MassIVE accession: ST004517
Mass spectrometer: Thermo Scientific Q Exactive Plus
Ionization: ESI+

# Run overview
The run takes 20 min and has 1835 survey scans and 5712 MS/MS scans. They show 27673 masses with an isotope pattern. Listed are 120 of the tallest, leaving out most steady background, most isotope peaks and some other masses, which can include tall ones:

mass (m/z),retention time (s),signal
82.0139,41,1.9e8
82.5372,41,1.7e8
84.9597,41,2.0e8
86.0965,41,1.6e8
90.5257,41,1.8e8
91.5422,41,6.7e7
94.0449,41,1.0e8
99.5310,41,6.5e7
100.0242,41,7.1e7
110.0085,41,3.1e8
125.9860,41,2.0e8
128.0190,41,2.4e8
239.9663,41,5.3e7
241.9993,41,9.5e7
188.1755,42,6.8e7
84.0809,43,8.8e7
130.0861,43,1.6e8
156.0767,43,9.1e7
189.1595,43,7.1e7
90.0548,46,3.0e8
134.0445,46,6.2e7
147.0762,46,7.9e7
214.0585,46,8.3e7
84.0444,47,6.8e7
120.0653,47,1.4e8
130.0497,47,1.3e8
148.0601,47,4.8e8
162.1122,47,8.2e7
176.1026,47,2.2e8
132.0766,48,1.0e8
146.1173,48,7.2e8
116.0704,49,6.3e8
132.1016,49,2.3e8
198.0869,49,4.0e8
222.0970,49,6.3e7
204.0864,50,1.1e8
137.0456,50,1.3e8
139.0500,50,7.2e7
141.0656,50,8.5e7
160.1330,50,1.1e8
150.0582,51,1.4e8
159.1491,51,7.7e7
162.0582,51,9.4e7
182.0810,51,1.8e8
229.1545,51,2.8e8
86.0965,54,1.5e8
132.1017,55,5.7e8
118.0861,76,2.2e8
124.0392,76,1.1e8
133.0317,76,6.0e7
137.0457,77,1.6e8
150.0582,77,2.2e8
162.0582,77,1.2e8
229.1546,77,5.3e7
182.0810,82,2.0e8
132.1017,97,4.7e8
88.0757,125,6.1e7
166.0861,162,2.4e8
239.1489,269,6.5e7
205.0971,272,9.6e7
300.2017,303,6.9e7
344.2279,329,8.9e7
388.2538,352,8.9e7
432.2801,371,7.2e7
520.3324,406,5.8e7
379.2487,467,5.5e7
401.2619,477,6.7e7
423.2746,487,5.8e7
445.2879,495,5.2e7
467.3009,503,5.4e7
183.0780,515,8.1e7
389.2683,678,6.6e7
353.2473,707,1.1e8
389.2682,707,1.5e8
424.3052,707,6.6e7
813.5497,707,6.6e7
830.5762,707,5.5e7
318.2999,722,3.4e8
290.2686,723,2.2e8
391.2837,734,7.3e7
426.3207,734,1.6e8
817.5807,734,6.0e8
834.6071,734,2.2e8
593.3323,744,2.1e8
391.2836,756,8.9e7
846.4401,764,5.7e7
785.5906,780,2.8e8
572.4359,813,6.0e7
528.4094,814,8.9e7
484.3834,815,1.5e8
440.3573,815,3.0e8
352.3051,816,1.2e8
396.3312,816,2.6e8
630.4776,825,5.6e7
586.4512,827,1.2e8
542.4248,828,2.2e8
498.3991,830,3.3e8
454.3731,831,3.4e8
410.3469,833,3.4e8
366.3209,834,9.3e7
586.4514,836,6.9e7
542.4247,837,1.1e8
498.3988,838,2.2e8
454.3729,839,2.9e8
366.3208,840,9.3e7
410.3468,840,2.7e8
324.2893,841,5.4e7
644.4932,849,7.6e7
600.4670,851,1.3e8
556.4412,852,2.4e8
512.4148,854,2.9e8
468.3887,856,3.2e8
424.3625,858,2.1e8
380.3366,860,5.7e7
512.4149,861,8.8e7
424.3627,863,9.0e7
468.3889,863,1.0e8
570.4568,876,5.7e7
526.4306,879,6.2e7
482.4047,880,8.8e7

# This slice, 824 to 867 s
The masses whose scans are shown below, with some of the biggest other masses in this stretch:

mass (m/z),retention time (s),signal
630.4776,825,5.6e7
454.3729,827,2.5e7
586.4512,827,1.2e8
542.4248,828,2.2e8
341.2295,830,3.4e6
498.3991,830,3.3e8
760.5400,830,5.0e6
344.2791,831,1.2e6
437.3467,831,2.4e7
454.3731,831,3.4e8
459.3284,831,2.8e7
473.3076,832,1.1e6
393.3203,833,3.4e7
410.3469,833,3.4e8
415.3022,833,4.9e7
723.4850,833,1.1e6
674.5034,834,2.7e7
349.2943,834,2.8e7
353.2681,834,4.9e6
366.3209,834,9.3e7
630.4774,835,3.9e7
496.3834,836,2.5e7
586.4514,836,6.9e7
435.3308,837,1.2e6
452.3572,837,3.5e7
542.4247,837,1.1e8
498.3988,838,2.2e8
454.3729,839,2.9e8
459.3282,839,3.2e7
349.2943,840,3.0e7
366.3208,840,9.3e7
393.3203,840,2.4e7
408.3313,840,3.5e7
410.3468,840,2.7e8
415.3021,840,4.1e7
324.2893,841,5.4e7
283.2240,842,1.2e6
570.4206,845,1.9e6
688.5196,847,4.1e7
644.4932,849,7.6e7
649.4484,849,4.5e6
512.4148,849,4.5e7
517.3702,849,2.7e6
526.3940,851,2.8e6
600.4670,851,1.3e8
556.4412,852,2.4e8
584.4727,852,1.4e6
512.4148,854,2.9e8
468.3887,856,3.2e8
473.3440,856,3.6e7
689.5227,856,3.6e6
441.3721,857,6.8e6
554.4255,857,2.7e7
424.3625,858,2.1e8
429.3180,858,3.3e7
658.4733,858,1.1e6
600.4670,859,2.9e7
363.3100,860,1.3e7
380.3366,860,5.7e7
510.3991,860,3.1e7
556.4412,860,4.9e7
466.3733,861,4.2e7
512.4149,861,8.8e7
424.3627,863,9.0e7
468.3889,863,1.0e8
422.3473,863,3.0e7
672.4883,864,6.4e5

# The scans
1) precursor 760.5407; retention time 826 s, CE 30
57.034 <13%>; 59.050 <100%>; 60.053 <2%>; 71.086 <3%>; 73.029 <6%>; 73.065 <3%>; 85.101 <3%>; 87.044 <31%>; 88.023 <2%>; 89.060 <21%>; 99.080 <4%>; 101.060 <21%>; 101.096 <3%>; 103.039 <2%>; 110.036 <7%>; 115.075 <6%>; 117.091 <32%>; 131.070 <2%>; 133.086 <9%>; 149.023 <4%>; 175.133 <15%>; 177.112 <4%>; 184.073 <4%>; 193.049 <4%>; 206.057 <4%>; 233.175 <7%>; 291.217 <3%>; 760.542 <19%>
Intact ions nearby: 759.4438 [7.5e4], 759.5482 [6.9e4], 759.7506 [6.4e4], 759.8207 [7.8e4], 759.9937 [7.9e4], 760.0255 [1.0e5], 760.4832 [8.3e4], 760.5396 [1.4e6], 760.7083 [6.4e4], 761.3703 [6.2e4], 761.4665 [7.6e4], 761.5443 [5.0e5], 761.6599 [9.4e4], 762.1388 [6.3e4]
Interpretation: Fragments with one fitting formula: 117.091 C6H13O2+, 115.075 C6H11O2+, 101.060 C5H9O2+, 89.060 C4H9O2+, 87.044 C4H7O2+, 73.029 C3H5O2+, 59.050 C3H7O+, 57.034 C3H5O+. No formula scored well. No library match.

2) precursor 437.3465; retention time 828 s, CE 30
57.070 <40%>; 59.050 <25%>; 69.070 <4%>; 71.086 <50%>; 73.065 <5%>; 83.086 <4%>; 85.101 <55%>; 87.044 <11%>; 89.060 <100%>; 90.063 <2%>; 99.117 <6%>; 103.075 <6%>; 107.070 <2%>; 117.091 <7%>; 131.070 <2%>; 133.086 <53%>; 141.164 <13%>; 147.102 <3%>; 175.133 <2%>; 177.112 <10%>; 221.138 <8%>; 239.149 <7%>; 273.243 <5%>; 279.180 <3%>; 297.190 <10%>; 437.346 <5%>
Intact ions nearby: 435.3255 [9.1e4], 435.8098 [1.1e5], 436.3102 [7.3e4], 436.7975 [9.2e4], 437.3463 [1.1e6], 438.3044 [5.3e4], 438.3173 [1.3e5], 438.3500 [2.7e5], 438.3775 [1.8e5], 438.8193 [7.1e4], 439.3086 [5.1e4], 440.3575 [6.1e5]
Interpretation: Composition C23H49O7+; not identified further.
Fragment ions:
437.346 = C23H49O7+ (precursor)
297.190 = C13H29O7+
273.243 = C16H33O3+
239.149 = C10H23O6+
221.138 = C10H21O5+
177.112 = C8H17O4+
141.164 = C10H21+
117.091 = C6H13O2+
103.075 = C5H11O2+
99.117 = C7H15+
89.060 = C4H9O2+
87.044 = C4H7O2+
85.101 = C6H13+
83.086 = C6H11+
73.065 = C4H9O+
71.086 = C5H11+
59.050 = C3H7O+
57.070 = C4H9+

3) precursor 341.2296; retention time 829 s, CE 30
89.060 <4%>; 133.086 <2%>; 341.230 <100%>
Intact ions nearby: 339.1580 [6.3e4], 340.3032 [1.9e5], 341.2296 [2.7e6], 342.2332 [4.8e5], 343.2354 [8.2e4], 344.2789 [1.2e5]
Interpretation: Ion C17H34NaO5+, likely [M+Na]+ of C17H34O5; structure open. This ion alone may not settle the call.

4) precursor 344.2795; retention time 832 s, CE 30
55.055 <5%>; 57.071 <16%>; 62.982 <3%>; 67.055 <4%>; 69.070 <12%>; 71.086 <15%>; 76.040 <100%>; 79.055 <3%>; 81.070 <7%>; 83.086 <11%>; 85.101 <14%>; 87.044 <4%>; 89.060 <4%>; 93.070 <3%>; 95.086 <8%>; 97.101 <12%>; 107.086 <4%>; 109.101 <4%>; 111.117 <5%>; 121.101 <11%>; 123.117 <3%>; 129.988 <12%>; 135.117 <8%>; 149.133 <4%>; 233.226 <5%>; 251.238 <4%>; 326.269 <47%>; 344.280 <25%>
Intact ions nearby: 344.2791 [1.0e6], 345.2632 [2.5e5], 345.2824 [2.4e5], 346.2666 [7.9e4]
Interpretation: Composition C19H38NO4+; not identified further. Class: Carboxylic acids and derivatives.
Fragment ions:
344.280 = C19H38NO4+ (precursor)
326.269 = C19H36NO3+ (H2O lost)
251.238 = C17H31O+ (C2H7NO3 lost)
233.226 = C17H29+
149.133 = C11H17+
135.117 = C10H15+
121.101 = C9H13+
111.117 = C8H15+
109.101 = C8H13+
107.086 = C8H11+
97.101 = C7H13+
95.086 = C7H11+
87.044 = C4H7O2+
85.101 = C6H13+
83.086 = C6H11+
81.070 = C6H9+
76.040 = C2H6NO2+
71.086 = C5H11+
69.070 = C5H9+
57.071 = C4H9+
55.055 = C4H7+

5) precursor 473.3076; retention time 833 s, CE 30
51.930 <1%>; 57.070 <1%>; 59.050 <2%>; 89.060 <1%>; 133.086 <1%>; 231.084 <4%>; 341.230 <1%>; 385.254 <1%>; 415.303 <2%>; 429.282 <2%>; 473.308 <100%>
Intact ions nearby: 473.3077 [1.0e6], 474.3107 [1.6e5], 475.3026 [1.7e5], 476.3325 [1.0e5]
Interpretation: Ion C23H46NaO8+, likely [M+Na]+ of C23H46O8; structure open. This ion alone may not settle the call.
Fragment ions:
473.308 = C23H46NaO8+ (precursor)
429.282 = C21H42NaO7+ (C2H4O lost)
415.303 = C21H44NaO6+ (C2H2O2 lost)
341.230 = C17H34NaO5+
231.084 = C8H16NaO6+
89.060 = C4H9O2+
59.050 = C3H7O+
57.070 = C4H9+

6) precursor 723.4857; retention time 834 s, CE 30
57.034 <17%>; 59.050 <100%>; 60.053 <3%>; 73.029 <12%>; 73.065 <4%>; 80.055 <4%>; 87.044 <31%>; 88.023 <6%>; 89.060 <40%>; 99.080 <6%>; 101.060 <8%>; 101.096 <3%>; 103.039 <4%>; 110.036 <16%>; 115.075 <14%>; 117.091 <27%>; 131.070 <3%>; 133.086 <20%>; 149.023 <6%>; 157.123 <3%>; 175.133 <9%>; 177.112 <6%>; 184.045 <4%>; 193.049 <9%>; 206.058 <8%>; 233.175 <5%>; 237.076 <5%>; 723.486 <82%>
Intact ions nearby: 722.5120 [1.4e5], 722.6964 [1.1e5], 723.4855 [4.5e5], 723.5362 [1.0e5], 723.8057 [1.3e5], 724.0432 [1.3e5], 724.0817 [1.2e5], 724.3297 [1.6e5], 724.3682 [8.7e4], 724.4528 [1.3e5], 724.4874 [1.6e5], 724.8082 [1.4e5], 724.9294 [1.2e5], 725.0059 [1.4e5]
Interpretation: Ion C35H72NaO13+, likely [M+Na]+ of C35H72O13; structure open. Class: Organooxygen compounds. This ion alone may not settle the call.
Fragment ions:
723.486 = C35H72NaO13+ (precursor)
237.076 = C12H13O5+
233.175 = C12H25O4+
193.049 = C10H9O4+
177.112 = C8H17O4+
175.133 = C9H19O3+
149.023 = C8H5O3+
117.091 = C6H13O2+
115.075 = C6H11O2+
110.036 = C6H6O2+•
101.060 = C5H9O2+
99.080 = C6H11O+
89.060 = C4H9O2+
87.044 = C4H7O2+
73.065 = C4H9O+
73.029 = C3H5O2+
59.050 = C3H7O+
57.034 = C3H5O+

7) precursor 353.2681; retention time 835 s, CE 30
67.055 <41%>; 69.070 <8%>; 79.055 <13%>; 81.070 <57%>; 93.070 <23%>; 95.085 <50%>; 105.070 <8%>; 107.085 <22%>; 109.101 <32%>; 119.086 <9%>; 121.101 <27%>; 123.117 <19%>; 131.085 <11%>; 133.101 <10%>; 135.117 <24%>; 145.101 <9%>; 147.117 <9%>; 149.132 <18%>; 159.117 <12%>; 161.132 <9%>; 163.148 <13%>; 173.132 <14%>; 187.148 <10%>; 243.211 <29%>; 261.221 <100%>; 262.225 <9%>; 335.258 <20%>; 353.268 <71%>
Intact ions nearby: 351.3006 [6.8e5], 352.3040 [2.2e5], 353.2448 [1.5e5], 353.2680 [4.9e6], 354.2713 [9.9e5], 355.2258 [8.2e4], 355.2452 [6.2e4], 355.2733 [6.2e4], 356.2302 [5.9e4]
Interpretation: Lipid MG 18:3 (C21H36O4, [M+H]+); chains and positions are not fixed.
Fragment ions:
353.268 = C21H37O4+ (precursor)
335.258 = C21H35O3+ (H2O lost)
261.221 = C18H29O+ (C3H8O3 lost)
243.211 = C18H27+
187.148 = C14H19+
173.132 = C13H17+
163.148 = C12H19+
161.132 = C12H17+
159.117 = C12H15+
149.132 = C11H17+
147.117 = C11H15+
145.101 = C11H13+
135.117 = C10H15+
131.085 = C10H11+
123.117 = C9H15+
121.101 = C9H13+
119.086 = C9H11+
109.101 = C8H13+
107.085 = C8H11+
105.070 = C8H9+
95.085 = C7H11+
93.070 = C7H9+
81.070 = C6H9+
79.055 = C6H7+
69.070 = C5H9+
67.055 = C5H7+

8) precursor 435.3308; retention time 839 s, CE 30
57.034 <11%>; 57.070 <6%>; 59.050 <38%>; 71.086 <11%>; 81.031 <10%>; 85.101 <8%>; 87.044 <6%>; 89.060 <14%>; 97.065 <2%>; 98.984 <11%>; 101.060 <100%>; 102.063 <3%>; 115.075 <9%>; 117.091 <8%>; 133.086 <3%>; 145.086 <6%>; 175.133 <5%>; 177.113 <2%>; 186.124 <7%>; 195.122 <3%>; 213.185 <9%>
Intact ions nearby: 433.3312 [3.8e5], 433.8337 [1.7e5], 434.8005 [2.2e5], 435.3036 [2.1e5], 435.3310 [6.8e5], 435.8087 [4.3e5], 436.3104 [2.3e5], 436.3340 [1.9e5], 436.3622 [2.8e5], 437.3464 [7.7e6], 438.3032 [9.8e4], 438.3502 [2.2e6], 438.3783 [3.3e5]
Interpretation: Candidate ion formulas, none certain: C23H47O7+, score 0.69. The first would be C23H46O7 as [M+H]+. Assuming C23H47O7+: fragments: 213.185 C13H25O2+, 175.133 C9H19O3+, 145.086 C7H13O3+, 117.091 C6H13O2+, 115.075 C6H11O2+, 101.060 C5H9O2+, 89.060 C4H9O2+, 87.044 C4H7O2+, 85.101 C6H13+, 71.086 C5H11+, 59.050 C3H7O+, 57.070 C4H9+, 57.034 C3H5O+. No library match. The spectrum may be mixed.

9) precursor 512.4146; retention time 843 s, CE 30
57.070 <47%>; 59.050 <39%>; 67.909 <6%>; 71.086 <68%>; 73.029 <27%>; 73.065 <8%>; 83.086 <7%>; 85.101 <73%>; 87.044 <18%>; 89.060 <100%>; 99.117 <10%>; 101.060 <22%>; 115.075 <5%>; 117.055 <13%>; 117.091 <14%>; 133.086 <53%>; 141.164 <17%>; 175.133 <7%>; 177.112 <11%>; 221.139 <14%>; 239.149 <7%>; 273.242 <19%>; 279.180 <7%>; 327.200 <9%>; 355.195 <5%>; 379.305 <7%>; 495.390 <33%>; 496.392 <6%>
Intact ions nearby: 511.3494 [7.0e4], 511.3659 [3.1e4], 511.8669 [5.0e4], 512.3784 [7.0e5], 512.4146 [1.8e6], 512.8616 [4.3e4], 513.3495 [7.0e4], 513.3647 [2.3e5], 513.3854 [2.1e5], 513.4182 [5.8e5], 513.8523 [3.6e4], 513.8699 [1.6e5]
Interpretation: [M+NH4]+ of C26H54O8; a weak lead is Dodecylheptaglycol, CCCCCCCCCCCCOCCOCCOCCOCCOCCOCCOCCO or something close to it. Class: Organooxygen compounds.
Fragment ions:
495.390 = C26H55O8+ (NH3 lost)
379.305 = C20H43O6+
327.200 = C14H31O8+
279.180 = C13H27O6+
273.242 = C16H33O3+
239.149 = C10H23O6+
221.139 = C10H21O5+
177.112 = C8H17O4+
175.133 = C9H19O3+
141.164 = C10H21+
117.091 = C6H13O2+
117.055 = C5H9O3+
115.075 = C6H11O2+
101.060 = C5H9O2+
99.117 = C7H15+
89.060 = C4H9O2+
87.044 = C4H7O2+
85.101 = C6H13+
83.086 = C6H11+
73.065 = C4H9O+
73.029 = C3H5O2+
71.086 = C5H11+
59.050 = C3H7O+
57.070 = C4H9+

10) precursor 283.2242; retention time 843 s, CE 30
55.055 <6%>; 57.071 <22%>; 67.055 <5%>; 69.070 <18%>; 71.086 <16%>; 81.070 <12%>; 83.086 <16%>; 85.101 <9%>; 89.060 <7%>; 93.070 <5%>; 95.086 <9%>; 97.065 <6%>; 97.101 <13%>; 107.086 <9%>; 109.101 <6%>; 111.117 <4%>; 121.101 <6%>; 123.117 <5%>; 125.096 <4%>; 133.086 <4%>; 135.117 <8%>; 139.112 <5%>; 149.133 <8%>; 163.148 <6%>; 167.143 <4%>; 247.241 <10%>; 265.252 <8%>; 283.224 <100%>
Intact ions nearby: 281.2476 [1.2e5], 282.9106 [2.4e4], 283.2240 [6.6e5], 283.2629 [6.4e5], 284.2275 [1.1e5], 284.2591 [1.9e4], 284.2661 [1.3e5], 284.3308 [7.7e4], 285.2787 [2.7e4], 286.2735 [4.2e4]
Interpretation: Ion C15H32NaO3+, likely [M+Na]+ of C15H32O3; structure open. This ion alone may not settle the call.
Fragment ions:
283.224 = C15H32NaO3+ (precursor)
163.148 = C12H19+
149.133 = C11H17+
139.112 = C9H15O+
135.117 = C10H15+
125.096 = C8H13O+
123.117 = C9H15+
121.101 = C9H13+
111.117 = C8H15+
109.101 = C8H13+
107.086 = C8H11+
97.101 = C7H13+
97.065 = C6H9O+
95.086 = C7H11+
93.070 = C7H9+
85.101 = C6H13+
83.086 = C6H11+
81.070 = C6H9+
71.086 = C5H11+
69.070 = C5H9+
67.055 = C5H7+
57.071 = C4H9+
55.055 = C4H7+

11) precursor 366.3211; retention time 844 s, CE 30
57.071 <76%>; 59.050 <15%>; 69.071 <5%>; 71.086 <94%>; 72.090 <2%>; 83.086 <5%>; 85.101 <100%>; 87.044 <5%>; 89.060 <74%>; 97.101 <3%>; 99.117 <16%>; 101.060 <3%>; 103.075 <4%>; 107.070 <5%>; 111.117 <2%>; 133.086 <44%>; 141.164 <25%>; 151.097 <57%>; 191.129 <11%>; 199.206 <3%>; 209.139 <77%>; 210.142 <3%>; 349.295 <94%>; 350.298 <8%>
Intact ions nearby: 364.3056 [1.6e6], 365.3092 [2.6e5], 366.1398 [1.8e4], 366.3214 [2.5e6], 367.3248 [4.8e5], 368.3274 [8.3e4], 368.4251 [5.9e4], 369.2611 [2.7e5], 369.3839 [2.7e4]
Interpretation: Ion C19H44NO5+, likely [M+NH4]+ of C19H40O5; structure open.
Fragment ions:
349.295 = C19H41O5+ (NH3 lost)
209.139 = C9H21O5+
151.097 = C6H15O4+
141.164 = C10H21+
107.070 = C4H11O3+
103.075 = C5H11O2+
99.117 = C7H15+
87.044 = C4H7O2+
85.101 = C6H13+
83.086 = C6H11+
71.086 = C5H11+
69.071 = C5H9+
59.050 = C3H7O+
57.071 = C4H9+

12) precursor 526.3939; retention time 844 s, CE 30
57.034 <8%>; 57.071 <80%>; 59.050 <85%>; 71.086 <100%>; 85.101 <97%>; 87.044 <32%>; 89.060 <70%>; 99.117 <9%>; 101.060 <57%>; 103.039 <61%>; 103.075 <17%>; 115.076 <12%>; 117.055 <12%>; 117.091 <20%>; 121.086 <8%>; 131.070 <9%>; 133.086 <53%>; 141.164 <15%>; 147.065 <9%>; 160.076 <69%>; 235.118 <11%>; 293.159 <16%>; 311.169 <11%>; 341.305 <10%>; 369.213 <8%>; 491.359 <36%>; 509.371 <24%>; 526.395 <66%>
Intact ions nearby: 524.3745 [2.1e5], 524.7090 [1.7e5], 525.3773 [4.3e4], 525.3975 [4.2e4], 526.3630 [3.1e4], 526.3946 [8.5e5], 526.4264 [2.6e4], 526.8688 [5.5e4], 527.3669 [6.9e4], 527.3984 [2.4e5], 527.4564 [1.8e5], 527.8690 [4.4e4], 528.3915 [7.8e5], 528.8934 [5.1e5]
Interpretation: Composition C26H56NO9+; not identified further. Class: Carboxylic acids and derivatives.
Fragment ions:
526.395 = C26H56NO9+ (precursor)
491.359 = C26H51O8+ (H2O + NH3 lost)
369.213 = C16H33O9+
311.169 = C13H27O8+
235.118 = C10H19O6+
160.076 = C10H10NO+
147.065 = C6H11O4+
141.164 = C10H21+
131.070 = C6H11O3+
121.086 = C5H13O3+
117.091 = C6H13O2+
117.055 = C5H9O3+
115.076 = C6H11O2+
103.075 = C5H11O2+
103.039 = C4H7O3+
101.060 = C5H9O2+
99.117 = C7H15+
89.060 = C4H9O2+
87.044 = C4H7O2+
85.101 = C6H13+
71.086 = C5H11+
59.050 = C3H7O+
57.071 = C4H9+
57.034 = C3H5O+

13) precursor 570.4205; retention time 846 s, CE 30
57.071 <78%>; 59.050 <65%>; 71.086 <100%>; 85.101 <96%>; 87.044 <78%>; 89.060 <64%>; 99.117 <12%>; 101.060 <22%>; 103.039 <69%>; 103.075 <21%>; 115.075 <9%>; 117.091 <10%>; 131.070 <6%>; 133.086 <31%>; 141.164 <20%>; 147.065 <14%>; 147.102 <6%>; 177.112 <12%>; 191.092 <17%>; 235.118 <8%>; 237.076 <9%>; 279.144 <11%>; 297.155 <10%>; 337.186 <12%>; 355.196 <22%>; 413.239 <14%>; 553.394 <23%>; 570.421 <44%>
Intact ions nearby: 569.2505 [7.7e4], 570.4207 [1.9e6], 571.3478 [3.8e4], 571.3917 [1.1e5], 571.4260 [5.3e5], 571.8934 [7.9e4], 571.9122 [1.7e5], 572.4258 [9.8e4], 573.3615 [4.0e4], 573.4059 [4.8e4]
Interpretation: Ion C28H60NO10+, likely [M+NH4]+ of C28H56O10; structure open. Class: Carboxylic acids and derivatives.
Fragment ions:
570.421 = C28H60NO10+ (precursor)
553.394 = C28H57O10+ (NH3 lost)
413.239 = C18H37O10+
355.196 = C15H31O9+
297.155 = C12H25O8+
279.144 = C12H23O7+
237.076 = C12H13O5+
235.118 = C10H19O6+
191.092 = C8H15O5+
177.112 = C8H17O4+
147.102 = C7H15O3+
147.065 = C6H11O4+
141.164 = C10H21+
131.070 = C6H11O3+
117.091 = C6H13O2+
115.075 = C6H11O2+
103.075 = C5H11O2+
103.039 = C4H7O3+
101.060 = C5H9O2+
99.117 = C7H15+
89.060 = C4H9O2+
87.044 = C4H7O2+
85.101 = C6H13+
71.086 = C5H11+
59.050 = C3H7O+
57.071 = C4H9+

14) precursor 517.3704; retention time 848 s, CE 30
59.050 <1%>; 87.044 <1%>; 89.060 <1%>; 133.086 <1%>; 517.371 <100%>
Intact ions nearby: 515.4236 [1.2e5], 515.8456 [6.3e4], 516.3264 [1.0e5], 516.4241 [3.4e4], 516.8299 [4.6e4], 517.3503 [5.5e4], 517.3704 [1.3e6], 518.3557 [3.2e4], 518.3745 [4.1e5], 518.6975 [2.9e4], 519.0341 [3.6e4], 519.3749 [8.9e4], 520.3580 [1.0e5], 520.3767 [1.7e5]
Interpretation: Elutes with scan 9, and together they fit one molecule, C26H54O8, as [M+NH4]+ there and [M+Na]+ here. The ion is then C26H54NaO8+.
Fragment ions:
517.371 = C26H54NaO8+ (precursor)
89.060 = C4H9O2+
87.044 = C4H7O2+
59.050 = C3H7O+

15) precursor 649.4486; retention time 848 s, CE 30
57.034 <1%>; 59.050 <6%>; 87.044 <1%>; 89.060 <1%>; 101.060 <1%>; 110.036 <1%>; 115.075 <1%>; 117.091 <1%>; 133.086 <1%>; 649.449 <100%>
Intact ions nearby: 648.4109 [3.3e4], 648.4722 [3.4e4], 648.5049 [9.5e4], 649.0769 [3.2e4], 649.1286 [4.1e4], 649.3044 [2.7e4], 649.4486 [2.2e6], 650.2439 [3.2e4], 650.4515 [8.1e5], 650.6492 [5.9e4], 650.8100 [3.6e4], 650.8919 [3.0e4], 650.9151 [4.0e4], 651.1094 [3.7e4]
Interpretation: Ion C32H66NaO11+, likely [M+Na]+ of C32H66O11; structure open. This ion alone may not settle the call.
Fragment ions:
649.449 = C32H66NaO11+ (precursor)
117.091 = C6H13O2+
115.075 = C6H11O2+
110.036 = C6H6O2+•
101.060 = C5H9O2+
89.060 = C4H9O2+
87.044 = C4H7O2+
59.050 = C3H7O+
57.034 = C3H5O+

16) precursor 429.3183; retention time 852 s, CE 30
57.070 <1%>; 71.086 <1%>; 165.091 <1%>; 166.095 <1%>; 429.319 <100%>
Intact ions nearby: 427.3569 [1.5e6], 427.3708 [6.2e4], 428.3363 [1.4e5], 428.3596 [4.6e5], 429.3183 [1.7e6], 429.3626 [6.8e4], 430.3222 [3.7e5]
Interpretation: Ion C22H46NaO6+, likely [M+Na]+ of C22H46O6; structure open. This ion alone may not settle the call.
Fragment ions:
429.319 = C22H46NaO6+ (precursor)
165.091 = C10H13O2+
71.086 = C5H11+
57.070 = C4H9+

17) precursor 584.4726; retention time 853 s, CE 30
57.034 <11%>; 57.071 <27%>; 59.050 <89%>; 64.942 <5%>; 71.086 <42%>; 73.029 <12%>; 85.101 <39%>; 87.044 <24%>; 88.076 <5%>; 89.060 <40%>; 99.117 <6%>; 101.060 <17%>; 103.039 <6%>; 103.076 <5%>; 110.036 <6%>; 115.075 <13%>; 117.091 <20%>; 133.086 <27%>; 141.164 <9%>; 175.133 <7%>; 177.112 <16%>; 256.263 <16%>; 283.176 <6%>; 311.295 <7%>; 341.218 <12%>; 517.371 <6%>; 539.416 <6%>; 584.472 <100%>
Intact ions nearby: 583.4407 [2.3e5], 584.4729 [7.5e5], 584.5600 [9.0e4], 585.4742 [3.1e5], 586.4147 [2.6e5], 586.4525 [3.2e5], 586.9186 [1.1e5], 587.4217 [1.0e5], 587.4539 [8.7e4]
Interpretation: Ion C30H66NO9+, likely [M+NH4]+ of C30H62O9; structure open.
Fragment ions:
584.472 = C30H66NO9+ (precursor)
539.416 = C28H59O9+ (C2H7N lost)
341.218 = C15H33O8+
311.295 = C20H39O2+
283.176 = C12H27O7+
256.263 = C16H34NO+
177.112 = C8H17O4+
175.133 = C9H19O3+
141.164 = C10H21+
117.091 = C6H13O2+
115.075 = C6H11O2+
103.076 = C5H11O2+
103.039 = C4H7O3+
101.060 = C5H9O2+
99.117 = C7H15+
89.060 = C4H9O2+
87.044 = C4H7O2+
85.101 = C6H13+
73.029 = C3H5O2+
71.086 = C5H11+
59.050 = C3H7O+
57.071 = C4H9+
57.034 = C3H5O+
Structure candidates for C30H62O9 [M+NH4]+, most likely first:
CCCCCCCCCCCCOCC(C)OCC(C)OCCOCCOCCOCCOCCOCCO, p=10%
CCCCCCCCCCOCC(C)OCC(C)OCC(C)OCC(C)OCCOCCOCCOCCO (in silico), p=6%
CCCCCCCCCCCCCCOCCOCCOCCOCCOCCOCCOCCOCCO, p=5%
none of these, p=79%

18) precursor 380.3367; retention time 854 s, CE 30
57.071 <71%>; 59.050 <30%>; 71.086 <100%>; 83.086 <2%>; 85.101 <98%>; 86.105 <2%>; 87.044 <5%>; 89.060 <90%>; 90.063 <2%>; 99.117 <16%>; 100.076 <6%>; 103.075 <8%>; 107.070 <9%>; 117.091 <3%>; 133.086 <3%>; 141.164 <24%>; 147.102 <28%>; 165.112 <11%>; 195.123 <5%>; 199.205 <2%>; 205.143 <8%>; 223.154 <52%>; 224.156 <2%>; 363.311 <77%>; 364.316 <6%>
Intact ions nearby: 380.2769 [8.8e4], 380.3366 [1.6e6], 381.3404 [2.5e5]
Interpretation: [M+NH4]+ of C20H42O5; a weak lead is 2-[2-[2-[2-(5-methylundecoxy)ethoxy]ethoxy]ethoxy]ethanol, CCCCCCC(C)CCCCOCCOCCOCCOCCO or something close to it.
Fragment ions:
363.311 = C20H43O5+ (NH3 lost)
223.154 = C10H23O5+
205.143 = C10H21O4+
195.123 = C8H19O5+
165.112 = C7H17O4+
147.102 = C7H15O3+
141.164 = C10H21+
107.070 = C4H11O3+
103.075 = C5H11O2+
99.117 = C7H15+
87.044 = C4H7O2+
85.101 = C6H13+
71.086 = C5H11+
59.050 = C3H7O+
57.071 = C4H9+

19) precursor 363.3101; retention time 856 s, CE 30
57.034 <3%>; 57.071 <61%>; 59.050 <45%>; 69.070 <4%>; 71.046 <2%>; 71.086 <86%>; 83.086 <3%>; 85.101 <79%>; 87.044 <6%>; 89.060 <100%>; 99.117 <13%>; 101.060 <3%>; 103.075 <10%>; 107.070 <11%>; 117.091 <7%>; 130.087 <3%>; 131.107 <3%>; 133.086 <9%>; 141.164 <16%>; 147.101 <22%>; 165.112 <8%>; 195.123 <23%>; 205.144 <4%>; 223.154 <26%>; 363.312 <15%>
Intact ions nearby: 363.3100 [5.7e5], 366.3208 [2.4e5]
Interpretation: Comes out with scan 18, and together they fit one molecule, C20H42O5, as [M+NH4]+ there and [M+H]+ here. So this ion is probably C20H43O5+.
Fragment ions:
363.312 = C20H43O5+ (precursor)
195.123 = C8H19O5+
117.091 = C6H13O2+
107.070 = C4H11O3+
99.117 = C7H15+
85.101 = C6H13+
71.086 = C5H11+
57.071 = C4H9+

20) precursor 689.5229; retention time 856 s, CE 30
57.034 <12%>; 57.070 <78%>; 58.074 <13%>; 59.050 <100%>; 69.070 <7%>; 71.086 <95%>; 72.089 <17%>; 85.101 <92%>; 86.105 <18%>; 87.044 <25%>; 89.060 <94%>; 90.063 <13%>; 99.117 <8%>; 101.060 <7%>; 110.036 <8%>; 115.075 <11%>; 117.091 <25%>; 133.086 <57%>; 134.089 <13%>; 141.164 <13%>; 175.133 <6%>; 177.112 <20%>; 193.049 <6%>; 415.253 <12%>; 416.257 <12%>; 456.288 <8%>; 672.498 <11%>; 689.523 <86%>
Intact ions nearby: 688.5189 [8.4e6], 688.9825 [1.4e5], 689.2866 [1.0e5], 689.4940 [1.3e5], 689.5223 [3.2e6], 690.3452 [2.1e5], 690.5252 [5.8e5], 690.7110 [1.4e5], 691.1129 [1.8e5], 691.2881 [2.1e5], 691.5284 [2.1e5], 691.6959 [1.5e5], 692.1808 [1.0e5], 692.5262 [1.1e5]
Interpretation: [M+NH4]+ of C34H70O12; a weak lead is CCCCCCCCCCCCOCCOCCOCCOCCOCCOCCOCCOCCOCCOCCOCCO or something close to it. The selected precursor is its M+1 isotope peak.

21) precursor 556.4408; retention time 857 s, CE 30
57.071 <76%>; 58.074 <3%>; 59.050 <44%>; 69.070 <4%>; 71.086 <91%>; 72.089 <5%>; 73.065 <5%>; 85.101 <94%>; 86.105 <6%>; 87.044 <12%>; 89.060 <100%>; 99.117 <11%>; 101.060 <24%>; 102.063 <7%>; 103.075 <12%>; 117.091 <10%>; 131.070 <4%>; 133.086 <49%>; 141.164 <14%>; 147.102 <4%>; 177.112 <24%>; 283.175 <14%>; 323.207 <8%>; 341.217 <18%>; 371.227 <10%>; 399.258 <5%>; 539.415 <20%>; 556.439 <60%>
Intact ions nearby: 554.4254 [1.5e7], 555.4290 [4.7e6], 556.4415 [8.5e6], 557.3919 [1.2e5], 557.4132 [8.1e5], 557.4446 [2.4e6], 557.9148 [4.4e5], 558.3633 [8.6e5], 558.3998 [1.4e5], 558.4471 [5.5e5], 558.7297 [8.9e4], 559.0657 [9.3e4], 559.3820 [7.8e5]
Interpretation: Ion C28H62NO9+, likely [M+NH4]+ of C28H58O9; structure open.
Fragment ions:
556.439 = C28H62NO9+ (precursor)
539.415 = C28H59O9+ (NH3 lost)
399.258 = C18H39O9+
371.227 = C16H35O9+
341.217 = C15H33O8+
283.175 = C12H27O7+
177.112 = C8H17O4+
141.164 = C10H21+
117.091 = C6H13O2+
103.075 = C5H11O2+
101.060 = C5H9O2+
99.117 = C7H15+
89.060 = C4H9O2+
87.044 = C4H7O2+
85.101 = C6H13+
73.065 = C4H9O+
71.086 = C5H11+
59.050 = C3H7O+
57.071 = C4H9+
Structure candidates for C28H58O9 [M+NH4]+, most likely first:
CCCCCCCCCCOCC(C)OCC(C)OCCOCCOCCOCCOCCOCCO, p=43%
Octaethylene glycol monododecyl ether, CCCCCCCCCCCCOCCOCCOCCOCCOCCOCCOCCOCCO, p=5%
none of these, p=52%

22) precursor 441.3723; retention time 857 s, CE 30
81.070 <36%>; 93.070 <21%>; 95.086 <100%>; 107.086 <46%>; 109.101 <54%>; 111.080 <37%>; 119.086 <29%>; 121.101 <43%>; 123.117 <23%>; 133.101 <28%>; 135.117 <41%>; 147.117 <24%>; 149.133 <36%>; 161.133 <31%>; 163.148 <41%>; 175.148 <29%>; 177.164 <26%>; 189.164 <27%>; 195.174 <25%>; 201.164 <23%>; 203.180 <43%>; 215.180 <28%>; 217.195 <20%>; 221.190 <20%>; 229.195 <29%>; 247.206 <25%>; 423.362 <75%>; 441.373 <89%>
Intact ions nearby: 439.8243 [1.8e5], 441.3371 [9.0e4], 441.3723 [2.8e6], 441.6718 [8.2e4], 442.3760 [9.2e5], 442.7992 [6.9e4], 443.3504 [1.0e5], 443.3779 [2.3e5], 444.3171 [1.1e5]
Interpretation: Composition C30H49O2+; not identified further.
Fragment ions:
441.373 = C30H49O2+ (precursor)
423.362 = C30H47O+ (H2O lost)
247.206 = C17H27O+
229.195 = C17H25+
221.190 = C15H25O+
217.195 = C16H25+
215.180 = C16H23+
203.180 = C15H23+
201.164 = C15H21+
195.174 = C13H23O+
189.164 = C14H21+
177.164 = C13H21+
175.148 = C13H19+
163.148 = C12H19+
161.133 = C12H17+
149.133 = C11H17+
147.117 = C11H15+
135.117 = C10H15+
123.117 = C9H15+
121.101 = C9H13+
119.086 = C9H11+
111.080 = C7H11O+
109.101 = C8H13+
107.086 = C8H11+
95.086 = C7H11+
93.070 = C7H9+
81.070 = C6H9+

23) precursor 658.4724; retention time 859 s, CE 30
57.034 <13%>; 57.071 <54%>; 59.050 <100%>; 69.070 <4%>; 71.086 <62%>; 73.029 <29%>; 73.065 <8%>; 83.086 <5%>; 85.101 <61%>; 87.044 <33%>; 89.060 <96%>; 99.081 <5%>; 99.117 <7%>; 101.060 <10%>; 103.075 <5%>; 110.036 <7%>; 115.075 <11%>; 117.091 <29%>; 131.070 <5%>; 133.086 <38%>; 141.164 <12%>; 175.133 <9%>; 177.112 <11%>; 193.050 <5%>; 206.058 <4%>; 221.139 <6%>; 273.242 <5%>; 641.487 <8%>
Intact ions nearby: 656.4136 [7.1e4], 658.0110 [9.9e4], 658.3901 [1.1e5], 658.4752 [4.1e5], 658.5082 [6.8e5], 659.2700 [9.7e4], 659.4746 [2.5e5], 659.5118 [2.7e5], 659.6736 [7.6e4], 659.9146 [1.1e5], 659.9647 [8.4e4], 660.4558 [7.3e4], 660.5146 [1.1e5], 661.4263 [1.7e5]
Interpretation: Ion C32H68NO12+, likely [M+NH4]+ of C32H64O12; structure open.
Fragment ions:
273.242 = C16H33O3+
221.139 = C10H21O5+
193.050 = C10H9O4+
177.112 = C8H17O4+
175.133 = C9H19O3+
141.164 = C10H21+
131.070 = C6H11O3+
117.091 = C6H13O2+
115.075 = C6H11O2+
103.075 = C5H11O2+
101.060 = C5H9O2+
99.117 = C7H15+
99.081 = C6H11O+
89.060 = C4H9O2+
87.044 = C4H7O2+
85.101 = C6H13+
83.086 = C6H11+
73.065 = C4H9O+
73.029 = C3H5O2+
71.086 = C5H11+
69.070 = C5H9+
59.050 = C3H7O+
57.071 = C4H9+
57.034 = C3H5O+

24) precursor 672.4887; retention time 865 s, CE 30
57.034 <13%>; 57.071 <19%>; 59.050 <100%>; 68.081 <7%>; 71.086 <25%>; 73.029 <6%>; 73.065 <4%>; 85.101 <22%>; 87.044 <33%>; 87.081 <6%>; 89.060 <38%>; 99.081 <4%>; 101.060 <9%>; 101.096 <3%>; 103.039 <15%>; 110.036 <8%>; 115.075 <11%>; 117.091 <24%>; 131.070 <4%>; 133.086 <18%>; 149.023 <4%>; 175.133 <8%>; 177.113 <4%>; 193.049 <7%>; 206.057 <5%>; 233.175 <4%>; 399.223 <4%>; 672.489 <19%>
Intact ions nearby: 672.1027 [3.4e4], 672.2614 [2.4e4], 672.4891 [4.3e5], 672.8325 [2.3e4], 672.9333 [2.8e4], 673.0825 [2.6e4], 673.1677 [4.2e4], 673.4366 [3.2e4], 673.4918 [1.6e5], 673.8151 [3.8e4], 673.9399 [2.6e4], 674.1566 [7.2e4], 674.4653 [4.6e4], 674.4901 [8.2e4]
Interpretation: Candidate ion formulas, none certain: C33H70NO12+, score 0.63. The first would be C33H66O12 as [M+NH4]+. Assuming C33H70NO12+: assigned product ions: 193.049 C10H9O4+, 177.113 C8H17O4+, 175.133 C9H19O3+, 149.023 C8H5O3+, 131.070 C6H11O3+, 117.091 C6H13O2+, 115.075 C6H11O2+, 103.039 C4H7O3+, 101.060 C5H9O2+, 89.060 C4H9O2+, 87.081 C5H11O+, 87.044 C4H7O2+, 85.101 C6H13+, 73.029 C3H5O2+, 71.086 C5H11+, 59.050 C3H7O+, 57.071 C4H9+, 57.034 C3H5O+. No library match.

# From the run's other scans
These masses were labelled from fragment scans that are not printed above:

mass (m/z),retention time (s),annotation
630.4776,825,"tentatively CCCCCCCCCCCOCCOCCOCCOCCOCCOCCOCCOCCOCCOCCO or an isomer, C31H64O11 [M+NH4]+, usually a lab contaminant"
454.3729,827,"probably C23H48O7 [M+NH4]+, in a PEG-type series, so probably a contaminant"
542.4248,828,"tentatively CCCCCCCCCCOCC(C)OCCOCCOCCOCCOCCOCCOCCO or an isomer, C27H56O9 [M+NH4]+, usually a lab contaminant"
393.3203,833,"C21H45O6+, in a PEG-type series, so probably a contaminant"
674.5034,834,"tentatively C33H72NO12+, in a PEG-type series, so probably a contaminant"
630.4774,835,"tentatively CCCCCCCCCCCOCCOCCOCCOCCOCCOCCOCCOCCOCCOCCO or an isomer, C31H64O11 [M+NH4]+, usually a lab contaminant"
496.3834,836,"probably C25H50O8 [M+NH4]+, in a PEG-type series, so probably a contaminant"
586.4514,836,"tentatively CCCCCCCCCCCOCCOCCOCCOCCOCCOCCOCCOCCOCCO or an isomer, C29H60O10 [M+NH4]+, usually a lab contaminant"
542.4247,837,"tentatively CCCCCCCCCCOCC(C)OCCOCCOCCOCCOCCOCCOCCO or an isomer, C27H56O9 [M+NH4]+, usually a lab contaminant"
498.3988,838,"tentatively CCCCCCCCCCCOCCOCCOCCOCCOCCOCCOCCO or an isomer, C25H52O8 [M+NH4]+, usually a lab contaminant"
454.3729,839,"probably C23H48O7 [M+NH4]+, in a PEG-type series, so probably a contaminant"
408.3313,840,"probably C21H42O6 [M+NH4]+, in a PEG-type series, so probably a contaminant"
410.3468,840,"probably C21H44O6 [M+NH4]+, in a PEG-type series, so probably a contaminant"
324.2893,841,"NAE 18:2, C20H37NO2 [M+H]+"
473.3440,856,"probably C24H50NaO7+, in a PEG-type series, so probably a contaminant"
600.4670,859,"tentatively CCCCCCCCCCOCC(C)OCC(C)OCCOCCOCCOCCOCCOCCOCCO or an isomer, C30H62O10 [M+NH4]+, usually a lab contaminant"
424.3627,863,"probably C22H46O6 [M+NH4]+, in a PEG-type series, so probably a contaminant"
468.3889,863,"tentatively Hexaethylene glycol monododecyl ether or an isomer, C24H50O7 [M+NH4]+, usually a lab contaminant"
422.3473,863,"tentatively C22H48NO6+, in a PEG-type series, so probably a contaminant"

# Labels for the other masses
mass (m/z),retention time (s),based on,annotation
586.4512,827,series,"likely an ethoxylated polymer, one of a series 44.026 Da apart in neutral mass"
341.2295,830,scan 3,probably C17H34O5 [M+Na]+
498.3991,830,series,"likely an ethoxylated polymer, one of a series 44.026 Da apart in neutral mass"
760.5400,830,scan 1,not assigned
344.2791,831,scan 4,C19H38NO4+
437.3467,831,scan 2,"C23H49O7+, which with 459.3284 and 454.3731 fits [M+H]+ of C23H48O7, in a PEG-type series, so probably a contaminant"
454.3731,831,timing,"probably [M+NH4]+ of the molecule that gives 437.3467 (C23H48O7), in a PEG-type series, so probably a contaminant"
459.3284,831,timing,"probably [M+Na]+ of the molecule that gives 437.3467 (C23H48O7), in a PEG-type series, so probably a contaminant"
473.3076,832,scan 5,probably C23H46O8 [M+Na]+
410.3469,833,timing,"probably [M+NH4]+ of the molecule that gives 393.3203 (C21H44O6), in a PEG-type series, so probably a contaminant"
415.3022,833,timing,"probably [M+Na]+ of the molecule that gives 393.3203 (C21H44O6), in a PEG-type series, so probably a contaminant"
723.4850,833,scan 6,probably C35H72O13 [M+Na]+
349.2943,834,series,"likely an ethoxylated polymer, one of a series 44.026 Da apart in neutral mass"
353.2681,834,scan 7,"MG 18:3, C21H36O4 [M+H]+"
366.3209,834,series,"likely an ethoxylated polymer, one of a series 44.026 Da apart in neutral mass"
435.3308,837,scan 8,not assigned
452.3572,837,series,"likely an ethoxylated polymer, one of a series 44.026 Da apart in neutral mass"
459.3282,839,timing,"probably [M+Na]+ of the molecule that gives 454.3729 (C23H48O7), in a PEG-type series, so probably a contaminant"
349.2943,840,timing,"probably [M+H]+ of the molecule that gives 366.3208 (C19H40O5), in a PEG-type series, so probably a contaminant"
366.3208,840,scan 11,"probably C19H40O5 [M+NH4]+, in a PEG-type series, so probably a contaminant"
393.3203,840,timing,"probably [M+H]+ of the molecule that gives 410.3468 (C21H44O6), in a PEG-type series, so probably a contaminant"
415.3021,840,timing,"probably [M+Na]+ of the molecule that gives 410.3468 (C21H44O6), in a PEG-type series, so probably a contaminant"
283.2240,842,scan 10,probably C15H32O3 [M+Na]+
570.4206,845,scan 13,probably C28H56O10 [M+NH4]+
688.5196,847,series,"likely an ethoxylated polymer, one of a series 44.026 Da apart in neutral mass"
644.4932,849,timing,"probably [M+NH4]+ of the molecule that gives 649.4484 (C32H66O11), in a PEG-type series, so probably a contaminant"
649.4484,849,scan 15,"probably C32H66O11 [M+Na]+, in a PEG-type series, so probably a contaminant"
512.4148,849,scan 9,"tentatively Dodecylheptaglycol or an isomer, C26H54O8 [M+NH4]+, usually a lab contaminant"
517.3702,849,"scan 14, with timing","probably [M+Na]+ of the molecule that gives 512.4148 (tentatively Dodecylheptaglycol or an isomer), usually a lab contaminant"
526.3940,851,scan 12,"C26H56NO9+, in a PEG-type series, so probably a contaminant"
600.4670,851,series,"likely an ethoxylated polymer, one of a series 44.026 Da apart in neutral mass"
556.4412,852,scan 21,"probably C28H58O9 [M+NH4]+, in a PEG-type series, so probably a contaminant"
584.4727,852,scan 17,probably C30H62O9 [M+NH4]+
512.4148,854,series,"likely an ethoxylated polymer, one of a series 44.026 Da apart in neutral mass"
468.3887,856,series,"likely an ethoxylated polymer, one of a series 44.026 Da apart in neutral mass"
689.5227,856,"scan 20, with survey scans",probably an isotope peak of 688.5193
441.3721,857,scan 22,C30H49O2+
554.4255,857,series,"likely an ethoxylated polymer, one of a series 44.026 Da apart in neutral mass"
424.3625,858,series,"likely an ethoxylated polymer, one of a series 44.026 Da apart in neutral mass"
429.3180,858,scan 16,"probably C22H46O6 [M+Na]+, in a PEG-type series, so probably a contaminant"
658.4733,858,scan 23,probably C32H64O12 [M+NH4]+
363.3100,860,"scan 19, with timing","probably [M+H]+ of the molecule that gives 380.3366 (C20H42O5), usually a lab contaminant"
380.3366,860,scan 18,"tentatively 2-[2-[2-[2-(5-methylundecoxy)ethoxy]ethoxy]ethoxy]ethanol or an isomer, C20H42O5 [M+NH4]+, usually a lab contaminant"
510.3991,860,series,"likely an ethoxylated polymer, one of a series 44.026 Da apart in neutral mass"
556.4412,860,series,"likely an ethoxylated polymer, one of a series 44.026 Da apart in neutral mass"
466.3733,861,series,"likely an ethoxylated polymer, one of a series 44.026 Da apart in neutral mass"
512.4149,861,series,"likely an ethoxylated polymer, one of a series 44.026 Da apart in neutral mass"
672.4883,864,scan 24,not assigned

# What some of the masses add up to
- At 831 s, 3 masses probably come from one molecule, C23H48O7, in a PEG-type series, so probably a contaminant: 437.3467 [M+H]+, 459.3284 [M+Na]+ and 454.3731 [M+NH4]+.
- At 833 s, 3 masses probably come from one molecule, C21H44O6, in a PEG-type series, so probably a contaminant: 393.3203 [M+H]+, 415.3022 [M+Na]+ and 410.3469 [M+NH4]+.
- At 839 s, 2 masses probably come from one molecule, C23H48O7, in a PEG-type series, so probably a contaminant: 454.3729 [M+NH4]+ and 459.3282 [M+Na]+.
- At 840 s, 2 masses probably come from one molecule, C19H40O5, in a PEG-type series, so probably a contaminant: 366.3208 [M+NH4]+ and 349.2943 [M+H]+.
- At 840 s, 3 masses probably come from one molecule, C21H44O6, in a PEG-type series, so probably a contaminant: 410.3468 [M+NH4]+, 393.3203 [M+H]+ and 415.3021 [M+Na]+.
- At 849 s, 2 masses probably come from one molecule, C32H66O11, in a PEG-type series, so probably a contaminant: 649.4484 [M+Na]+ and 644.4932 [M+NH4]+.
- At 849 s, 2 masses probably come from one molecule, tentatively Dodecylheptaglycol or an isomer (C26H54O8), usually a lab contaminant: 512.4148 [M+NH4]+ and 517.3702 [M+Na]+.
- At 860 s, 2 masses probably come from one molecule, tentatively 2-[2-[2-[2-(5-methylundecoxy)ethoxy]ethoxy]ethoxy]ethanol or an isomer (C20H42O5), usually a lab contaminant: 380.3366 [M+NH4]+ and 363.3100 [M+H]+.